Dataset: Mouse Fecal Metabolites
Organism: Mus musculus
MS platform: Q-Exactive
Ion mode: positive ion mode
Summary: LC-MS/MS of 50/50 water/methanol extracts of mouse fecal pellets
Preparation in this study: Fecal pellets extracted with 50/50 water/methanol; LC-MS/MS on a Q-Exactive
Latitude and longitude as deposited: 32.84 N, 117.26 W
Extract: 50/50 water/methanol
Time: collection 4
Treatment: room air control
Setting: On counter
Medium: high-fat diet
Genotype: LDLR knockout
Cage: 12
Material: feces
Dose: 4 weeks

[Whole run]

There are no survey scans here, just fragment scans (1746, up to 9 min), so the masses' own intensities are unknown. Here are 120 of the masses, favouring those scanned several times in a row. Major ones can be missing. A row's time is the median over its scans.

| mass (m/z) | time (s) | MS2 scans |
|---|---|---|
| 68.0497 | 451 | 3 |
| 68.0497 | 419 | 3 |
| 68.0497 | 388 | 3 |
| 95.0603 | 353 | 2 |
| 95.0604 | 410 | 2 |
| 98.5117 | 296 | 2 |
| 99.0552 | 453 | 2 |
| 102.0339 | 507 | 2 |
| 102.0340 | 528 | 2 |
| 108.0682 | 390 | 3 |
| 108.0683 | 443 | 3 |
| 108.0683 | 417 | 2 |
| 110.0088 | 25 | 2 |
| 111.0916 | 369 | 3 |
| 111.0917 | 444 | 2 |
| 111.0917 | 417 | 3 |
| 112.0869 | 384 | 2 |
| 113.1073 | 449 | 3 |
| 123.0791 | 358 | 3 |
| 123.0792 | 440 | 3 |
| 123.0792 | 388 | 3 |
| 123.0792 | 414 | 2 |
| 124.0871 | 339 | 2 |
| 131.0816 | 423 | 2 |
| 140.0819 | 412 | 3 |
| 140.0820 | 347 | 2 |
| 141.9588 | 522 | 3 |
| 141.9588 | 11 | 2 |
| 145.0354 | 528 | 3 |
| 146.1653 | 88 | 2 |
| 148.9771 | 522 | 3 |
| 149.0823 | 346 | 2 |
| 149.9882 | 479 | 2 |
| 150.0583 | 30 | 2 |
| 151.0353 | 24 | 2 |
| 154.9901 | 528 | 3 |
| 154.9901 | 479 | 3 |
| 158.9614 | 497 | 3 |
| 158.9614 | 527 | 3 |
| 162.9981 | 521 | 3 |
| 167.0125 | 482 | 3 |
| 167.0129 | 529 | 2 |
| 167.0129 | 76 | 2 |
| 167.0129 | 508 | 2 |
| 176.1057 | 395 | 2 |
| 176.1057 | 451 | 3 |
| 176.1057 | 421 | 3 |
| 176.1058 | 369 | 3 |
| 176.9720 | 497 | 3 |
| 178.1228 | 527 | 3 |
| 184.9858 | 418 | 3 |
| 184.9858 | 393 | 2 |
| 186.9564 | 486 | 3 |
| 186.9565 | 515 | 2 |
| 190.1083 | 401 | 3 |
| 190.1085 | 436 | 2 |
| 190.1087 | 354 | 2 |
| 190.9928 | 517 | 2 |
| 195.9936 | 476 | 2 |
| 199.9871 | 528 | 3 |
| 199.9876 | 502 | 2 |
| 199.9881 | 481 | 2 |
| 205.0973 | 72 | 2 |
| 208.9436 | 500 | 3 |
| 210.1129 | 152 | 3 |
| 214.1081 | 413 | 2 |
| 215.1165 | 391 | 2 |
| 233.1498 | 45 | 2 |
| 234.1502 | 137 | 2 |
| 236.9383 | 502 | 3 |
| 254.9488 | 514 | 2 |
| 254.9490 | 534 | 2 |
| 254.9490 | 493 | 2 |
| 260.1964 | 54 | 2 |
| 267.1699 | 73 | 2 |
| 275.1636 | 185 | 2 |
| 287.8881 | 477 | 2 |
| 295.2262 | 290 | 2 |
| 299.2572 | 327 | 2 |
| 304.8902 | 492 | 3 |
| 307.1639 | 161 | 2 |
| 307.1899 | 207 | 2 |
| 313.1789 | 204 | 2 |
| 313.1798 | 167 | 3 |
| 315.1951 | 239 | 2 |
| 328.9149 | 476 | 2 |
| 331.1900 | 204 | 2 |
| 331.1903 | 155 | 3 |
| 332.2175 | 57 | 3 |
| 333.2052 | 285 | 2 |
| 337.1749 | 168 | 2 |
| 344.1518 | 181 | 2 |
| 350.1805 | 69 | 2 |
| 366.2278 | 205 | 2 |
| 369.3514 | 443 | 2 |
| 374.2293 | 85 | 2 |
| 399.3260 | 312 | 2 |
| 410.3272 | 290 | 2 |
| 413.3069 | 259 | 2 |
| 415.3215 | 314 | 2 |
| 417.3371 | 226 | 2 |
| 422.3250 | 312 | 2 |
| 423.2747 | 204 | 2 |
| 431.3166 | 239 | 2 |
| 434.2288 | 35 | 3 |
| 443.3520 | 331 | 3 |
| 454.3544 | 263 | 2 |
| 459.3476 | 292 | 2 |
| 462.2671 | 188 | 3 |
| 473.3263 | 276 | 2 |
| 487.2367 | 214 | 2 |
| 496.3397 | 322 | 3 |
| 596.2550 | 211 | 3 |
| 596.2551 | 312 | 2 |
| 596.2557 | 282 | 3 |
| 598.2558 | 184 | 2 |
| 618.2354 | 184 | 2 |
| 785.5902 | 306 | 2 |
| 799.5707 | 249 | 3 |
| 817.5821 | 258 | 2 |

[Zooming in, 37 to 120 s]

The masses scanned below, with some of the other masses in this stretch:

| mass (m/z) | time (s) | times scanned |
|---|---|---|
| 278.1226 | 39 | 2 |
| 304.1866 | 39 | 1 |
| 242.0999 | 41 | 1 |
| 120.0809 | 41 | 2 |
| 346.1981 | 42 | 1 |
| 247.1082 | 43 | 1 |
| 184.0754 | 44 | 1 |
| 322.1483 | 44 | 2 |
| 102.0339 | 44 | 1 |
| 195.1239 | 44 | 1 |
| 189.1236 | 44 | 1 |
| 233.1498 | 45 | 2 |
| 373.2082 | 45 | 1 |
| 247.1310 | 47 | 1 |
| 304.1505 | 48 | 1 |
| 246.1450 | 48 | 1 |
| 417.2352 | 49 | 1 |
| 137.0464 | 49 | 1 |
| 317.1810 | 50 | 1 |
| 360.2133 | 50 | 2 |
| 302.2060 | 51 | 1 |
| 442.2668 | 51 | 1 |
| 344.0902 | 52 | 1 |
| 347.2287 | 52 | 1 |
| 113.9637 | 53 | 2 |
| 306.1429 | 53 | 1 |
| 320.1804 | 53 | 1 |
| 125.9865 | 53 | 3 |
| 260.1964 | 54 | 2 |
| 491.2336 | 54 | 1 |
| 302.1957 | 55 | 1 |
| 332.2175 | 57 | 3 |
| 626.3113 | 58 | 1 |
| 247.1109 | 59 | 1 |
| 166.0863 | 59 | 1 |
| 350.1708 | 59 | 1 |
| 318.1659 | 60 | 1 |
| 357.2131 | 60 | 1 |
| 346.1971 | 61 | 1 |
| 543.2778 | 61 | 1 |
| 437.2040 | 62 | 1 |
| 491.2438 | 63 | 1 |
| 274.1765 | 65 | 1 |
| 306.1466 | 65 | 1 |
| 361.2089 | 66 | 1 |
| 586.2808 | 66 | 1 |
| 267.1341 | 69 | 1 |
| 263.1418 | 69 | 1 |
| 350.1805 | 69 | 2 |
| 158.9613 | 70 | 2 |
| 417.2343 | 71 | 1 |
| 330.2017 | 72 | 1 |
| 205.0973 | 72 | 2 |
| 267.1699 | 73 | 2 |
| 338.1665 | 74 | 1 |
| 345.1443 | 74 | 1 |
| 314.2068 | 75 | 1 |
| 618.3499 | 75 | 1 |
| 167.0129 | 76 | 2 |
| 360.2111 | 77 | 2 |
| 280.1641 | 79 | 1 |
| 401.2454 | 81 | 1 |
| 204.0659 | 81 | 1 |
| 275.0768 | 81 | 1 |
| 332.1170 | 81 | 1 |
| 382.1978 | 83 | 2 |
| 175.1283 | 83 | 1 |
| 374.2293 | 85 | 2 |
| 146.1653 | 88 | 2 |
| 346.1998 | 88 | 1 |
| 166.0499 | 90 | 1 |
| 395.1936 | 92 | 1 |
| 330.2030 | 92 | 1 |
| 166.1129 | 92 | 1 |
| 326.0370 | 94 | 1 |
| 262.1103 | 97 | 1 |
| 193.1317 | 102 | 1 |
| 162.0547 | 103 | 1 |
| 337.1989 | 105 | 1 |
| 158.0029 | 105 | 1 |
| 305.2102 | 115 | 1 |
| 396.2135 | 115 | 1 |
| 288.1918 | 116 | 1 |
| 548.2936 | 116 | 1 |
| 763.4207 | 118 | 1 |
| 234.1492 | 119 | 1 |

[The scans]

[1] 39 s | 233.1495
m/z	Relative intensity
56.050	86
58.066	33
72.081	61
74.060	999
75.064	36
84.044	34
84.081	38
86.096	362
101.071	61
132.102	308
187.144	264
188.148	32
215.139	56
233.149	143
Ion C10H21N2O4+, likely [M+H]+ of C10H20N2O4; structure open. Confidence 0.98.
Peak assignments:
- 56.050 C3H6N+ loss of C7H15NO4
- 72.081 C4H10N+ loss of C6H11NO4
- 74.060 C3H8NO+ loss of C7H13NO3
- 86.096 C5H12N+ loss of C5H9NO4
- 101.071 C4H9N2O+ loss of C6H12O3
- 132.102 C6H14NO2+ loss of C4H7NO2
- 187.144 C9H19N2O2+ loss of CH2O2
- 215.139 C10H19N2O3+ loss of H2O
- 233.149 C10H21N2O4+ (precursor)

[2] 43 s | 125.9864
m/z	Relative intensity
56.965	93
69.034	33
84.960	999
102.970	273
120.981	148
Reads as calcium adduct ion (CaC3H4NO2+). Confidence 0.65.

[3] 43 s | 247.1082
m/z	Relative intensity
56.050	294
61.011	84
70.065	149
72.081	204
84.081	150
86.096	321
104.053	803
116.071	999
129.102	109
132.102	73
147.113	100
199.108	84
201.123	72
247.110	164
[M+H]+ of C10H18N2O3S; probably Methionylproline, CSCCC(N)C(=O)N1CCCC1C(=O)O or a near isomer. Confidence 0.73.
Peak assignments:
- 56.050 C3H6N+ loss of C7H13NO3S
- 61.011 C2H5S+ loss of C8H14N2O3
- 70.065 C4H8N+ loss of C6H11NO3S
- 72.081 C4H10N+ loss of C6H9NO3S
- 84.081 C5H10N+ loss of C5H9NO3S
- 86.096 C5H12N+ loss of C5H7NO3S
- 104.053 C4H10NS+ loss of C6H9NO3
- 116.071 C5H10NO2+ loss of C5H9NOS
- 129.102 C6H13N2O+ loss of C4H6O2S
- 132.102 C6H14NO2+ loss of C4H5NOS
- 147.113 C6H15N2O2+ loss of C4H4OS
- 199.108 C9H15N2O3+ loss of CH4S
- 201.123 C9H17N2O3+ loss of CH2S
- 247.110 C10H19N2O3S+ (precursor)

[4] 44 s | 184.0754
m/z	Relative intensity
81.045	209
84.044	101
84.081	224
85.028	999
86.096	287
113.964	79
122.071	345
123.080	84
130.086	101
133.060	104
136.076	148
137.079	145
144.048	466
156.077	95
Fragments with one fitting formula: 86.096 C5H12N+. Possible markers: 86.096 (leucine or isoleucine immonium). Formula: undetermined. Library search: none.

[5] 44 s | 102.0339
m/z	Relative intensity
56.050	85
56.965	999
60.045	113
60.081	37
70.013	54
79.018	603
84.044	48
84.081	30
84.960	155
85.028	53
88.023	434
Formula: undetermined. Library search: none.

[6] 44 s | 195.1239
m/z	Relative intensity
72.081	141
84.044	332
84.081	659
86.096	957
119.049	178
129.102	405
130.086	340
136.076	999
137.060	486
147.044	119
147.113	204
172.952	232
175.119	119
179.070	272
Best ion formula, uncertain: C9H15N4O+. Another ion of the same compound would help confirm this. Confidence 0.81.
Peak assignments:
- 72.081 C4H10N+ loss of C5H5N3O
- 84.044 C4H6NO+ loss of C5H9N3
- 84.081 C5H10N+ loss of C4H5N3O
- 86.096 C5H12N+ loss of C4H3N3O
- 129.102 C6H13N2O+ loss of C3H2N2
- 136.076 C8H10NO+ loss of CH5N3

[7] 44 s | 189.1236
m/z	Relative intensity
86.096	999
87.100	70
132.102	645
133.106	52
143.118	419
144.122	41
Ion C8H17N2O3+, likely [M+H]+ of C8H16N2O3; structure open. Confidence 0.97.
Candidates for C8H16N2O3 [M+H]+, with the chance of each:
- Gly-Ile, CCC(C)C(NC(=O)CN)C(=O)O: 0.15
- Gly-Leu, CC(C)CC(NC(=O)CN)C(=O)O: 0.12
- other: 0.73
Peak assignments:
- 86.096 C5H12N+ loss of C3H5NO3
- 132.102 C6H14NO2+ loss of C2H3NO
- 143.118 C7H15N2O+ loss of CH2O2

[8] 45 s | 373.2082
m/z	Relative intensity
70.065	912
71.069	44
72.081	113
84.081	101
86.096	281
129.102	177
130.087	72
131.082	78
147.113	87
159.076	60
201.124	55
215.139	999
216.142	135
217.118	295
Ion C16H29N4O6+, likely [M+H]+ of C16H28N4O6; structure open. Confidence 0.98. Likely class: Polypeptides.
Candidates for C16H28N4O6 [M+H]+, with the chance of each:
- CC(NC(=O)C(N)CO)C(=O)N1CCCC1C(=O)NC(C(=O)O)C(C)C (in silico): 0.06
- CC(N)C(=O)NC(CO)C(=O)N1CCCC1C(=O)NC(C(=O)O)C(C)C (in silico): 0.06
- other: 0.88
Peak assignments:
- 70.065 C4H8N+
- 72.081 C4H10N+
- 84.081 C5H10N+
- 86.096 C5H12N+
- 129.102 C6H13N2O+
- 130.087 C6H12NO2+
- 131.082 C5H11N2O2+
- 147.113 C6H15N2O2+
- 159.076 C6H11N2O3+
- 201.124 C9H17N2O3+ loss of C7H12N2O3
- 215.139 C10H19N2O3+ loss of C6H10N2O3
- 217.118 C9H17N2O4+ loss of C7H12N2O2

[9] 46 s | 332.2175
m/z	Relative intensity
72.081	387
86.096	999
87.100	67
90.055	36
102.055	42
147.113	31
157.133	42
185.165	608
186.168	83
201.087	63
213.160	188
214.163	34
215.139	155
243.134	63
Ion C15H30N3O5+, likely [M+H]+ of C15H29N3O5; structure open. Confidence 0.99.
Candidates for C15H29N3O5 [M+H]+, with the chance of each:
- Leu-Val-Thr, CC(C)CC(N)C(=O)NC(C(=O)NC(C(=O)O)C(C)O)C(C)C: 0.09
- Ile-Val-Thr, CCC(C)C(N)C(=O)NC(C(=O)NC(C(=O)O)C(C)O)C(C)C: 0.03
- other: 0.88
Peak assignments:
- 72.081 C4H10N+
- 86.096 C5H12N+
- 102.055 C4H8NO2+
- 157.133 C8H17N2O+ loss of C7H13NO4
- 185.165 C10H21N2O+ loss of C5H9NO4
- 201.087 C8H13N2O4+ loss of C7H17NO
- 213.160 C11H21N2O2+ loss of C4H9NO3
- 215.139 C10H19N2O3+ loss of C5H11NO2
- 243.134 C11H19N2O4+ loss of C4H11NO

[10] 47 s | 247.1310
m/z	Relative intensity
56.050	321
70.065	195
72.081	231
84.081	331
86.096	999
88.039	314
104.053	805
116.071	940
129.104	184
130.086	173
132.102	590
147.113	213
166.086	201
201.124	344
[M+H]+ of C10H18N2O5; a weak lead is Asp-Ile, CCC(C)C(NC(=O)C(N)CC(=O)O)C(=O)O or something close to it. Confidence 0.62.
Peak assignments:
- 56.050 C3H6N+ loss of C7H13NO5
- 70.065 C4H8N+ loss of C6H11NO5
- 72.081 C4H10N+ loss of C6H9NO5
- 84.081 C5H10N+ loss of C5H9NO5
- 86.096 C5H12N+ loss of C5H7NO5
- 88.039 C3H6NO2+ loss of C7H13NO3
- 116.071 C5H10NO2+ loss of C5H9NO3
- 130.086 C6H12NO2+ loss of C4H7NO3
- 132.102 C6H14NO2+ loss of C4H5NO3
- 147.113 C6H15N2O2+ loss of C4H4O3
- 166.086 C9H12NO2+
- 201.124 C9H17N2O3+ loss of CH2O2

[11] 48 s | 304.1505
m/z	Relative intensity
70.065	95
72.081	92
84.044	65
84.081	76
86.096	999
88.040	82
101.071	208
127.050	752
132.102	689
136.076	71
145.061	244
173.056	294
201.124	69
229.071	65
Ion C12H22N3O6+, likely [M+H]+ of C12H21N3O6; structure open. Confidence 0.97.
Candidates for C12H21N3O6 [M+H]+, with the chance of each:
- Gly-Asp-Leu, CC(C)CC(NC(=O)C(CC(=O)O)NC(=O)CN)C(=O)O: 0.11
- Gly-Asp-Ile, CCC(C)C(NC(=O)C(CC(=O)O)NC(=O)CN)C(=O)O: 0.11
- other: 0.78
Peak assignments:
- 70.065 C4H8N+
- 72.081 C4H10N+
- 84.044 C4H6NO+
- 84.081 C5H10N+
- 86.096 C5H12N+
- 88.040 C3H6NO2+
- 101.071 C4H9N2O+
- 127.050 C5H7N2O2+ loss of C7H15NO4
- 132.102 C6H14NO2+ loss of C6H8N2O4
- 136.076 C8H10NO+ loss of C4H12N2O5
- 145.061 C5H9N2O3+ loss of C7H13NO3
- 173.056 C6H9N2O4+ loss of C6H13NO2
- 201.124 C9H17N2O3+ loss of C3H5NO3
- 229.071 C10H13O6+ loss of C2H9N3

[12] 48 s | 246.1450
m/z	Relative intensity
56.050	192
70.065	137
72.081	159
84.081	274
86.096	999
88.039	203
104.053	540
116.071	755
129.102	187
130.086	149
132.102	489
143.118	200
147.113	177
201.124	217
Ion C10H20N3O4+, likely [M+H]+ of C10H19N3O4; structure open. Confidence 0.99.
Candidates for C10H19N3O4 [M+H]+, with the chance of each:
- Gly-Gly-Ile, CCC(C)C(NC(=O)CNC(=O)CN)C(=O)O: 0.11
- Gly-Gly-Leu, CC(C)CC(NC(=O)CNC(=O)CN)C(=O)O: 0.07
- other: 0.82
Peak assignments:
- 56.050 C3H6N+ loss of C7H14N2O4
- 70.065 C4H8N+ loss of C6H12N2O4
- 72.081 C4H10N+ loss of C6H10N2O4
- 84.081 C5H10N+ loss of C5H10N2O4
- 86.096 C5H12N+ loss of C5H8N2O4
- 88.039 C3H6NO2+ loss of C7H14N2O2
- 116.071 C5H10NO2+ loss of C5H10N2O2
- 129.102 C6H13N2O+ loss of C4H7NO3
- 130.086 C6H12NO2+ loss of C4H8N2O2
- 132.102 C6H14NO2+ loss of C4H6N2O2
- 143.118 C7H15N2O+ loss of C3H5NO3
- 147.113 C6H15N2O2+ loss of C4H5NO2
- 201.124 C9H17N2O3+ loss of CH3NO

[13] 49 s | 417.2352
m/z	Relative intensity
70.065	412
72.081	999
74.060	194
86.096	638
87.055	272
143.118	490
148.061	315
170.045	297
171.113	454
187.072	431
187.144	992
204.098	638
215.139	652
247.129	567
Ion C18H33N4O7+, likely [M+H]+ of C18H32N4O7; structure open. Confidence 0.93.
Peak assignments:
- 70.065 C4H8N+
- 72.081 C4H10N+
- 74.060 C3H8NO+
- 86.096 C5H12N+
- 87.055 C3H7N2O+
- 143.118 C7H15N2O+
- 148.061 C5H10NO4+
- 170.045 C7H8NO4+
- 171.113 C8H15N2O2+
- 187.072 C7H11N2O4+
- 187.144 C9H19N2O2+
- 204.098 C7H14N3O4+
- 215.139 C10H19N2O3+
- 247.129 C10H19N2O5+ loss of C8H14N2O2

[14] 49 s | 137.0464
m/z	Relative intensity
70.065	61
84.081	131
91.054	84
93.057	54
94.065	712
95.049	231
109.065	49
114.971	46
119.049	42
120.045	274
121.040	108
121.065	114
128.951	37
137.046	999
Ion C5H5N4O+, likely [M+H]+ of C5H4N4O; structure open.

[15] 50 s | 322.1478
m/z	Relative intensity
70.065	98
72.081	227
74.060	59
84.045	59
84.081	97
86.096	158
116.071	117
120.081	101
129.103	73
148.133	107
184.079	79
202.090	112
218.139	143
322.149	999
Ion C13H24NO8+, likely [M]+ of C13H24NO8; structure open. Confidence 0.78.
Candidates for C13H24NO8 [M]+, with the chance of each:
- C[N+](C)(C)CCOCCOC(=O)CC(O)(CC(=O)O)C(=O)O (in silico): 0.15
- other: 0.85
Peak assignments:
- 70.065 C4H8N+
- 72.081 C4H10N+
- 74.060 C3H8NO+
- 84.045 C4H6NO+
- 84.081 C5H10N+
- 86.096 C5H12N+
- 116.071 C5H10NO2+
- 120.081 C8H10N+
- 148.133 C7H18NO2+ loss of C6H6O6
- 218.139 C10H20NO4+ loss of C3H4O4
- 322.149 C13H24NO8+ (precursor)

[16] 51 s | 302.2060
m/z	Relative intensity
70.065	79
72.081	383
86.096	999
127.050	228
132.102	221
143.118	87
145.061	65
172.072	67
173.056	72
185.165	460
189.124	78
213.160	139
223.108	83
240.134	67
Ion C14H28N3O4+, likely [M+H]+ of C14H27N3O4; structure open. Confidence 0.98.
Candidates for C14H27N3O4 [M+H]+, with the chance of each:
- Ile-Val-Ala, CCC(C)C(N)C(=O)NC(C(=O)NC(C)C(=O)O)C(C)C: 0.06
- Val-Ile-Ala, CCC(C)C(NC(=O)C(N)C(C)C)C(=O)NC(C)C(=O)O: 0.04
- other: 0.90
Peak assignments:
- 70.065 C4H8N+
- 72.081 C4H10N+
- 86.096 C5H12N+
- 127.050 C5H7N2O2+ loss of C9H21NO2
- 132.102 C6H14NO2+ loss of C8H14N2O2
- 143.118 C7H15N2O+ loss of C7H13NO3
- 145.061 C5H9N2O3+ loss of C9H19NO
- 172.072 C6H10N3O3+ loss of C8H18O
- 173.056 C6H9N2O4+ loss of C8H19N
- 185.165 C10H21N2O+ loss of C4H7NO3
- 189.124 C8H17N2O3+ loss of C6H11NO
- 213.160 C11H21N2O2+ loss of C3H7NO2
- 240.134 C11H18N3O3+

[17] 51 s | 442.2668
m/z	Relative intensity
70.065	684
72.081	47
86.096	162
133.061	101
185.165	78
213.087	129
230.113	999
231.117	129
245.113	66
Ion C20H36N5O6+, likely [M+H]+ of C20H35N5O6; structure open. Confidence 0.99.
Candidates for C20H35N5O6 [M+H]+, with the chance of each:
- CC(C)CC(N)C(=O)NC(C(=O)N1CCCC1C(=O)NC(CC(N)=O)C(=O)O)C(C)C (in silico): 0.07
- CCC(C)C(N)C(=O)NC(C(=O)N1CCCC1C(=O)NC(CC(N)=O)C(=O)O)C(C)C (in silico): 0.04
- other: 0.89
Peak assignments:
- 70.065 C4H8N+
- 72.081 C4H10N+
- 86.096 C5H12N+
- 133.061 C4H9N2O3+
- 185.165 C10H21N2O+
- 213.087 C9H13N2O4+
- 230.113 C9H16N3O4+
- 245.113 C10H17N2O5+ loss of C10H19N3O

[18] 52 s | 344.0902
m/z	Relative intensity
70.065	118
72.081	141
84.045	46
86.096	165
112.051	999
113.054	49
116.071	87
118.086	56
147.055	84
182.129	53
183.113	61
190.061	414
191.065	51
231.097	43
Fragments with one fitting formula: 118.086 C5H12NO2+, 116.071 C5H10NO2+, 86.096 C5H12N+, 72.081 C4H10N+, 70.065 C4H8N+. Possible markers: 86.096 (leucine or isoleucine immonium). Candidate ion formulas, none certain: C13H18N3O6S+ 0.26. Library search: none.

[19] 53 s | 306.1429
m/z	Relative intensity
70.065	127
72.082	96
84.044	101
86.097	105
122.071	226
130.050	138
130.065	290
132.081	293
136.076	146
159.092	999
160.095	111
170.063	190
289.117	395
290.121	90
Ion C15H20N3O4+, likely [M+H]+ of C15H19N3O4; structure open. Confidence 0.75.
Peak assignments:
- 70.065 C4H8N+
- 72.082 C4H10N+
- 84.044 C4H6NO+
- 86.097 C5H12N+
- 122.071 C6H8N3+ loss of C9H12O4
- 130.050 C5H8NO3+ loss of C10H12N2O
- 130.065 C9H8N+ loss of C6H12N2O4
- 132.081 C9H10N+ loss of C6H10N2O4
- 136.076 C8H10NO+ loss of C7H10N2O3
- 159.092 C10H11N2+ loss of C5H9NO4
- 289.117 C15H17N2O4+ loss of NH3

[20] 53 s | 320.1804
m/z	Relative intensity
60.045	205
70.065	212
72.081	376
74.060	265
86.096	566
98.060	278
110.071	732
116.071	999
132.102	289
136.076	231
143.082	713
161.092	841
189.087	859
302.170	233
Ion C13H26N3O6+, likely [M+H]+ of C13H25N3O6; structure open. Confidence 0.98. Likely class: Carboxylic acids and derivatives.
Candidates for C13H25N3O6 [M+H]+, with the chance of each:
- Ser-Thr-Ile, CCC(C)C(NC(=O)C(NC(=O)C(N)CO)C(C)O)C(=O)O: 0.11
- Ser-Thr-Leu, CC(C)CC(NC(=O)C(NC(=O)C(N)CO)C(C)O)C(=O)O: 0.09
- other: 0.80
Peak assignments:
- 60.045 C2H6NO+
- 70.065 C4H8N+
- 72.081 C4H10N+
- 74.060 C3H8NO+
- 86.096 C5H12N+
- 98.060 C5H8NO+
- 110.071 C5H8N3+
- 116.071 C5H10NO2+
- 132.102 C6H14NO2+ loss of C7H12N2O4
- 136.076 C8H10NO+
- 143.082 C6H11N2O2+ loss of C7H15NO4
- 161.092 C6H13N2O3+ loss of C7H13NO3
- 189.087 C7H13N2O4+ loss of C6H13NO2
- 302.170 C13H24N3O5+ loss of H2O

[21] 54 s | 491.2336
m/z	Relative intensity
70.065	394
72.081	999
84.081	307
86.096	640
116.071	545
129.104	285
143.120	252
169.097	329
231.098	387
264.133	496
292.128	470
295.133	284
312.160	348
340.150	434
Ion C20H35N4O10+, likely [M+H]+ of C20H34N4O10; structure open. A better scan would help confirm this. Confidence 0.83.
Peak assignments:
- 70.065 C4H8N+
- 72.081 C4H10N+
- 84.081 C5H10N+
- 86.096 C5H12N+
- 116.071 C5H10NO2+
- 169.097 C8H13N2O2+
- 231.098 C9H15N2O5+
- 264.133 C13H18N3O3+
- 312.160 C19H22NO3+
- 340.150 C15H22N3O6+ loss of C5H13NO4

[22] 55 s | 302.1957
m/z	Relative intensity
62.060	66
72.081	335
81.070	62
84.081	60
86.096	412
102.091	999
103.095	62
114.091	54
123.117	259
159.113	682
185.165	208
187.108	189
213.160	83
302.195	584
Ion C15H28NO5+, likely [M+H]+ of C15H27NO5; structure open. Confidence 0.70.
Peak assignments:
- 62.060 C2H8NO+
- 72.081 C4H10N+
- 81.070 C6H9+
- 84.081 C5H10N+
- 86.096 C5H12N+
- 102.091 C5H12NO+
- 114.091 C6H12NO+ loss of C9H16O4
- 123.117 C9H15+ loss of C6H13NO5
- 302.195 C15H28NO5+ (precursor)

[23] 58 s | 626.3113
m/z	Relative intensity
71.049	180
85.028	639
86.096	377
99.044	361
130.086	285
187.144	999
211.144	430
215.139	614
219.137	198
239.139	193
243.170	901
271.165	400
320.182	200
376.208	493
Fragments with one fitting formula: 86.096 C5H12N+, 85.028 C4H5O2+. Possible markers: 86.096 (leucine or isoleucine immonium). Formula: undetermined. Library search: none.

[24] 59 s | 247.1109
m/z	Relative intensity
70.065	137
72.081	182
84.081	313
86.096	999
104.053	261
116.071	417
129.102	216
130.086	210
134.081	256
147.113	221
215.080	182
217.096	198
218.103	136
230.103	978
[M+H]+ of C10H18N2O3S; a weak lead is Methionylproline, CSCCC(N)C(=O)N1CCCC1C(=O)O or something close to it. A better scan would help confirm this. Confidence 0.55.
Peak assignments:
- 70.065 C4H8N+ loss of C6H11NO3S
- 72.081 C4H10N+ loss of C6H9NO3S
- 84.081 C5H10N+ loss of C5H9NO3S
- 86.096 C5H12N+ loss of C5H7NO3S
- 104.053 C4H10NS+ loss of C6H9NO3
- 116.071 C5H10NO2+ loss of C5H9NOS
- 129.102 C6H13N2O+ loss of C4H6O2S
- 130.086 C6H12NO2+ loss of C4H7NOS
- 134.081 C5H12NO3+ loss of C5H7NS
- 147.113 C6H15N2O2+ loss of C4H4OS

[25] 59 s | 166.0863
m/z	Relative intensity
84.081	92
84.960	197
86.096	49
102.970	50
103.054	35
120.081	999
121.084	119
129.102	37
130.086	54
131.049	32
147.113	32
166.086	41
[M+H]+ of C9H11NO2, probably Phenylalanine, NC(Cc1ccccc1)C(=O)O. Confidence 0.86.
Candidates for C9H11NO2 [M+H]+, with the chance of each:
- Phenylalanine, NC(Cc1ccccc1)C(=O)O: 0.86
- other: 0.14
Peak assignments:
- 84.081 C5H10N+ loss of C4H2O2
- 120.081 C8H10N+ phenylalanine immonium
- 166.086 C9H12NO2+ (precursor)

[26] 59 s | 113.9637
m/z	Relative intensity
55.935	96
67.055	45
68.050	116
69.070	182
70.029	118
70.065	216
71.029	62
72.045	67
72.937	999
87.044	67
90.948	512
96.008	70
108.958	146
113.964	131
Reads as iron adduct ion (FeC2H4NO+). Confidence 0.97.

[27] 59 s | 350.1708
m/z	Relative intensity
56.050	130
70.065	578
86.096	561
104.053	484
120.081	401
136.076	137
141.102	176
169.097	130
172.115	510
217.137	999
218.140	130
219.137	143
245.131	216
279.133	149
Ion C14H28N3O5S+, likely [M+H]+ of C14H27N3O5S; structure open. Confidence 0.89.
Peak assignments:
- 56.050 C3H6N+
- 70.065 C4H8N+
- 86.096 C5H12N+
- 104.053 C4H10NS+
- 120.081 C8H10N+
- 136.076 C8H10NO+
- 141.102 C7H13N2O+
- 169.097 C8H13N2O2+ loss of C6H15NO3S
- 172.115 C9H18NS+ loss of C5H10N2O5
- 217.137 C10H21N2OS+ loss of C4H7NO4
- 245.131 C11H21N2O2S+ loss of C3H7NO3

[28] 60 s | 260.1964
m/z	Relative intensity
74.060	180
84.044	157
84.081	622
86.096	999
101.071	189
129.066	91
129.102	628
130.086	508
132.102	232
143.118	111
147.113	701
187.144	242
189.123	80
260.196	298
[M+H]+ of C12H25N3O3; a weak lead is Lysyl-Isoleucine, CCC(C)C(NC(=O)C(N)CCCCN)C(=O)O or something close to it. Confidence 0.63.
Peak assignments:
- 74.060 C3H8NO+ loss of C9H18N2O2
- 84.044 C4H6NO+ loss of C8H20N2O2
- 84.081 C5H10N+ loss of C7H16N2O3
- 86.096 C5H12N+ loss of C7H14N2O3
- 101.071 C4H9N2O+ loss of C8H17NO2
- 129.066 C5H9N2O2+ loss of C7H17NO
- 129.102 C6H13N2O+ loss of C6H13NO2
- 130.086 C6H12NO2+ loss of C6H14N2O
- 132.102 C6H14NO2+ loss of C6H12N2O
- 143.118 C7H15N2O+ loss of C5H11NO2
- 147.113 C6H15N2O2+ loss of C6H11NO
- 187.144 C9H19N2O2+ loss of C3H7NO
- 189.123 C8H17N2O3+ loss of C4H9N
- 260.196 C12H26N3O3+ (precursor)

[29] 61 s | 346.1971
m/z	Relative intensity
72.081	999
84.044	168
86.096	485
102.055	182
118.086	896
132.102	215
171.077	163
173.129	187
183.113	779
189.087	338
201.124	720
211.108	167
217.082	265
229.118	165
[M+H]+ of C15H27N3O6; a weak lead is Glu-Val-Val, CC(C)C(NC(=O)C(NC(=O)C(N)CCC(=O)O)C(C)C)C(=O)O or something close to it. Confidence 0.59.
Peak assignments:
- 72.081 C4H10N+
- 84.044 C4H6NO+
- 86.096 C5H12N+
- 102.055 C4H8NO2+
- 118.086 C5H12NO2+
- 132.102 C6H14NO2+
- 171.077 C7H11N2O3+ loss of C8H17NO3
- 173.129 C8H17N2O2+ loss of C7H11NO4
- 183.113 C9H15N2O2+ loss of C6H13NO4
- 189.087 C7H13N2O4+ loss of C8H15NO2
- 201.124 C9H17N2O3+ loss of C6H11NO3
- 211.108 C10H15N2O3+ loss of C5H13NO3
- 217.082 C8H13N2O5+ loss of C7H15NO
- 229.118 C10H17N2O4+ loss of C5H11NO2

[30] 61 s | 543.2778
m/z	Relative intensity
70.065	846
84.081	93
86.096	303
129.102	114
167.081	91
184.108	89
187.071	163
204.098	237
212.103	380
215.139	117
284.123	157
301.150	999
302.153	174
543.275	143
Ion C23H39N6O9+, likely [M+H]+ of C23H38N6O9; structure open. Confidence 0.89.
Peak assignments:
- 70.065 C4H8N+
- 84.081 C5H10N+
- 86.096 C5H12N+
- 129.102 C6H13N2O+
- 167.081 C8H11N2O2+
- 184.108 C8H14N3O2+
- 204.098 C7H14N3O4+
- 212.103 C9H14N3O3+
- 215.139 C10H19N2O3+
- 284.123 C12H18N3O5+
- 543.275 C23H39N6O9+ (precursor)

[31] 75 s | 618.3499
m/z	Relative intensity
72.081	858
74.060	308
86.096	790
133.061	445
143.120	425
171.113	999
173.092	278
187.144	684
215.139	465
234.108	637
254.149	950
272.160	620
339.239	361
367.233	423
Fragments with one fitting formula: 86.096 C5H12N+, 74.060 C3H8NO+, 72.081 C4H10N+. Possible markers: 86.096 (leucine or isoleucine immonium). Formula: undetermined. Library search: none.

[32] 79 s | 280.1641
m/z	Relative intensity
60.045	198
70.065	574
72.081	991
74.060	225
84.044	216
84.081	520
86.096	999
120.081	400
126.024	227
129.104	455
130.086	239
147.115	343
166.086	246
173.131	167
Best ion formula, uncertain: C14H22N3O3+. Confidence 0.79.
Peak assignments:
- 60.045 C2H6NO+
- 70.065 C4H8N+
- 72.081 C4H10N+
- 74.060 C3H8NO+
- 84.044 C4H6NO+ loss of C10H16N2O2
- 84.081 C5H10N+ loss of C9H12N2O3
- 86.096 C5H12N+ loss of C9H10N2O3
- 120.081 C8H10N+ loss of C6H12N2O3
- 130.086 C6H12NO2+ loss of C8H10N2O
- 166.086 C9H12NO2+ loss of C5H10N2O

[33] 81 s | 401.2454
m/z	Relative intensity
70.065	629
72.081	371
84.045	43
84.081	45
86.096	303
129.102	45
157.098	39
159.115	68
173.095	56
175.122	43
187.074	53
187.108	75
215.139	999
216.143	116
Fragments with one fitting formula: 86.096 C5H12N+, 72.081 C4H10N+, 70.065 C4H8N+. Possible markers: 86.096 (leucine or isoleucine immonium), 70.065 (proline immonium). Candidate ion formulas, none certain: C20H37N2O4S+ 0.20. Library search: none.

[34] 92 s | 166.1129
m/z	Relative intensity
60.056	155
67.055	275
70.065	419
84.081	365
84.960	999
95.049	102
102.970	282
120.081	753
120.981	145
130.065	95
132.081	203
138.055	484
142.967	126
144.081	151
Formula: undetermined. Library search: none.

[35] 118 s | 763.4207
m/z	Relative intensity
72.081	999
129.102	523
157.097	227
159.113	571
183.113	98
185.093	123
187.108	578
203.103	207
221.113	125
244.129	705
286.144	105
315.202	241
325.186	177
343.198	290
Fragments with one fitting formula: 72.081 C4H10N+. Formula: undetermined. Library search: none.

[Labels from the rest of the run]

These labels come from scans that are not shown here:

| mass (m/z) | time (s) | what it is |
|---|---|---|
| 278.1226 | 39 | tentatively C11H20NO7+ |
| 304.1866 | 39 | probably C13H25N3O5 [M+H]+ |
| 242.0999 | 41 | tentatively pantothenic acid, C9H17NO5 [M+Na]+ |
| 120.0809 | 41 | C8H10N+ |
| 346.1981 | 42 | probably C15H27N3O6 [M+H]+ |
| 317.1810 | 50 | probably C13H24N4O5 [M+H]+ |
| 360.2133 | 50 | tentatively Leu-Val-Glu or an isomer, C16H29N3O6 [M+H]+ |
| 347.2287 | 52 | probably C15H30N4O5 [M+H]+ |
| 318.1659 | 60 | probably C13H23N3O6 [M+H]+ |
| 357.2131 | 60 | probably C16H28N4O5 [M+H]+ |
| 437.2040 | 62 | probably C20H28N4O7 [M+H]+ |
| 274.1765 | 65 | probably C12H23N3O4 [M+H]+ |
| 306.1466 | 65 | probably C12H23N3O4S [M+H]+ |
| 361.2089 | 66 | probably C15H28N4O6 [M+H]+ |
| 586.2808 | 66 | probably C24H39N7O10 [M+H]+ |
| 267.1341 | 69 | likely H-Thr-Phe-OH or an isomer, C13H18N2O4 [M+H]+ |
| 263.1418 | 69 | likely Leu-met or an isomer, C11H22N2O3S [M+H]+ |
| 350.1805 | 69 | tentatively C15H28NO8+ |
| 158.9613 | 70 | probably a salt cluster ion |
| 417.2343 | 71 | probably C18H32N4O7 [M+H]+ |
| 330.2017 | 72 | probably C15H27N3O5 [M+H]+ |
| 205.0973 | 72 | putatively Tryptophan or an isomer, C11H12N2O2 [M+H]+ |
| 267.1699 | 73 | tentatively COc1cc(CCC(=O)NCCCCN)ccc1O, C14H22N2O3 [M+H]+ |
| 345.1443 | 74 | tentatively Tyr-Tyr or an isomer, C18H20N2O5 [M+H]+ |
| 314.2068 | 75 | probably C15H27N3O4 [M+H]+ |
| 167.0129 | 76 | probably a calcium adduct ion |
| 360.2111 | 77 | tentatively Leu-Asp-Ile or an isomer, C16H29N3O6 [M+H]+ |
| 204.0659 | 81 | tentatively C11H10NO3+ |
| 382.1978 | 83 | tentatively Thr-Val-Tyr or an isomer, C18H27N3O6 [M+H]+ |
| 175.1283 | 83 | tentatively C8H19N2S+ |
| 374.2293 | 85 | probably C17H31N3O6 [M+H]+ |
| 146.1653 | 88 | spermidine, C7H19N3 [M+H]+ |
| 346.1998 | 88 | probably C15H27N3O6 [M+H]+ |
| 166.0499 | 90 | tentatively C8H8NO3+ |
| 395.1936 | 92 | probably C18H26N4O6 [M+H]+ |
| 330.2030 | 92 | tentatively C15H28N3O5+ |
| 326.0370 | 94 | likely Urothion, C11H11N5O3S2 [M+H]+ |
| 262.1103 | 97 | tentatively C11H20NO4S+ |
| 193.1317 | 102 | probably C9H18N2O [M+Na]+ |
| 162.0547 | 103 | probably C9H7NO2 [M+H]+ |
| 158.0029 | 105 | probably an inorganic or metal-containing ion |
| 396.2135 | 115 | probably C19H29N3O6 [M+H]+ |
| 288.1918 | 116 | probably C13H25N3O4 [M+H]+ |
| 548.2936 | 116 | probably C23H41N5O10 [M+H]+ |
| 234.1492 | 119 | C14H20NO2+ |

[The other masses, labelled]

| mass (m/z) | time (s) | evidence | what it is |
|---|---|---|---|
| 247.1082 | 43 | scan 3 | likely Methionylproline or an isomer, C10H18N2O3S [M+H]+ |
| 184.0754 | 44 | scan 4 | not assigned |
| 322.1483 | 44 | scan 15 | probably C13H24NO8 [M]+ |
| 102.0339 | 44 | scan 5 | not assigned |
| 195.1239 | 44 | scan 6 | tentatively C9H15N4O+ |
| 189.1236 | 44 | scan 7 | probably C8H16N2O3 [M+H]+ |
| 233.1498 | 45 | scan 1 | probably C10H20N2O4 [M+H]+ |
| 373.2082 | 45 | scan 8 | probably C16H28N4O6 [M+H]+ |
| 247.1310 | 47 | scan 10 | tentatively Asp-Ile or an isomer, C10H18N2O5 [M+H]+ |
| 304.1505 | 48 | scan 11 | probably C12H21N3O6 [M+H]+ |
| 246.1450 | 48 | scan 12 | probably C10H19N3O4 [M+H]+ |
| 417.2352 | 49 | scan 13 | probably C18H32N4O7 [M+H]+ |
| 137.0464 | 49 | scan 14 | probably C5H4N4O [M+H]+ |
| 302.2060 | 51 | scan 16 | probably C14H27N3O4 [M+H]+ |
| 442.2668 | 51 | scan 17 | probably C20H35N5O6 [M+H]+ |
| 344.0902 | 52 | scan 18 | not assigned |
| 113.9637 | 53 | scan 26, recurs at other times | probably an iron adduct ion (perhaps background, or a peak's tail) |
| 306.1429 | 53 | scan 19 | probably C15H19N3O4 [M+H]+ |
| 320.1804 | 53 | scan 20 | probably C13H25N3O6 [M+H]+ |
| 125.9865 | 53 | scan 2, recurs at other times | probably a calcium adduct ion (perhaps background, or a peak's tail) |
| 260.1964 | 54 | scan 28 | tentatively Lysyl-Isoleucine or an isomer, C12H25N3O3 [M+H]+ |
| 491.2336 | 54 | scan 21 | probably C20H34N4O10 [M+H]+ |
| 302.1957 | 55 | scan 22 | probably C15H27NO5 [M+H]+ |
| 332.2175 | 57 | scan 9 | probably C15H29N3O5 [M+H]+ |
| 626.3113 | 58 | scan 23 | not assigned |
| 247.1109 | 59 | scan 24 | tentatively Methionylproline or an isomer, C10H18N2O3S [M+H]+ |
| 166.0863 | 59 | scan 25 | likely Phenylalanine, C9H11NO2 [M+H]+ |
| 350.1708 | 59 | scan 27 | probably C14H27N3O5S [M+H]+ |
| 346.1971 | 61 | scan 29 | tentatively Glu-Val-Val or an isomer, C15H27N3O6 [M+H]+ |
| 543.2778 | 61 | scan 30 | probably C23H38N6O9 [M+H]+ |
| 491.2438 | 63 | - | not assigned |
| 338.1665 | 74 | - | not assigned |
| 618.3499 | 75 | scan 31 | not assigned |
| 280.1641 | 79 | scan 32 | tentatively C14H22N3O3+ |
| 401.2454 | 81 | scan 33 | not assigned |
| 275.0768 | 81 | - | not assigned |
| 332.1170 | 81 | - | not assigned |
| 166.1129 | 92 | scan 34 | not assigned |
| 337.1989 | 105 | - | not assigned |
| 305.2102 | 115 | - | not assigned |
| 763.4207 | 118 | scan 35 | not assigned |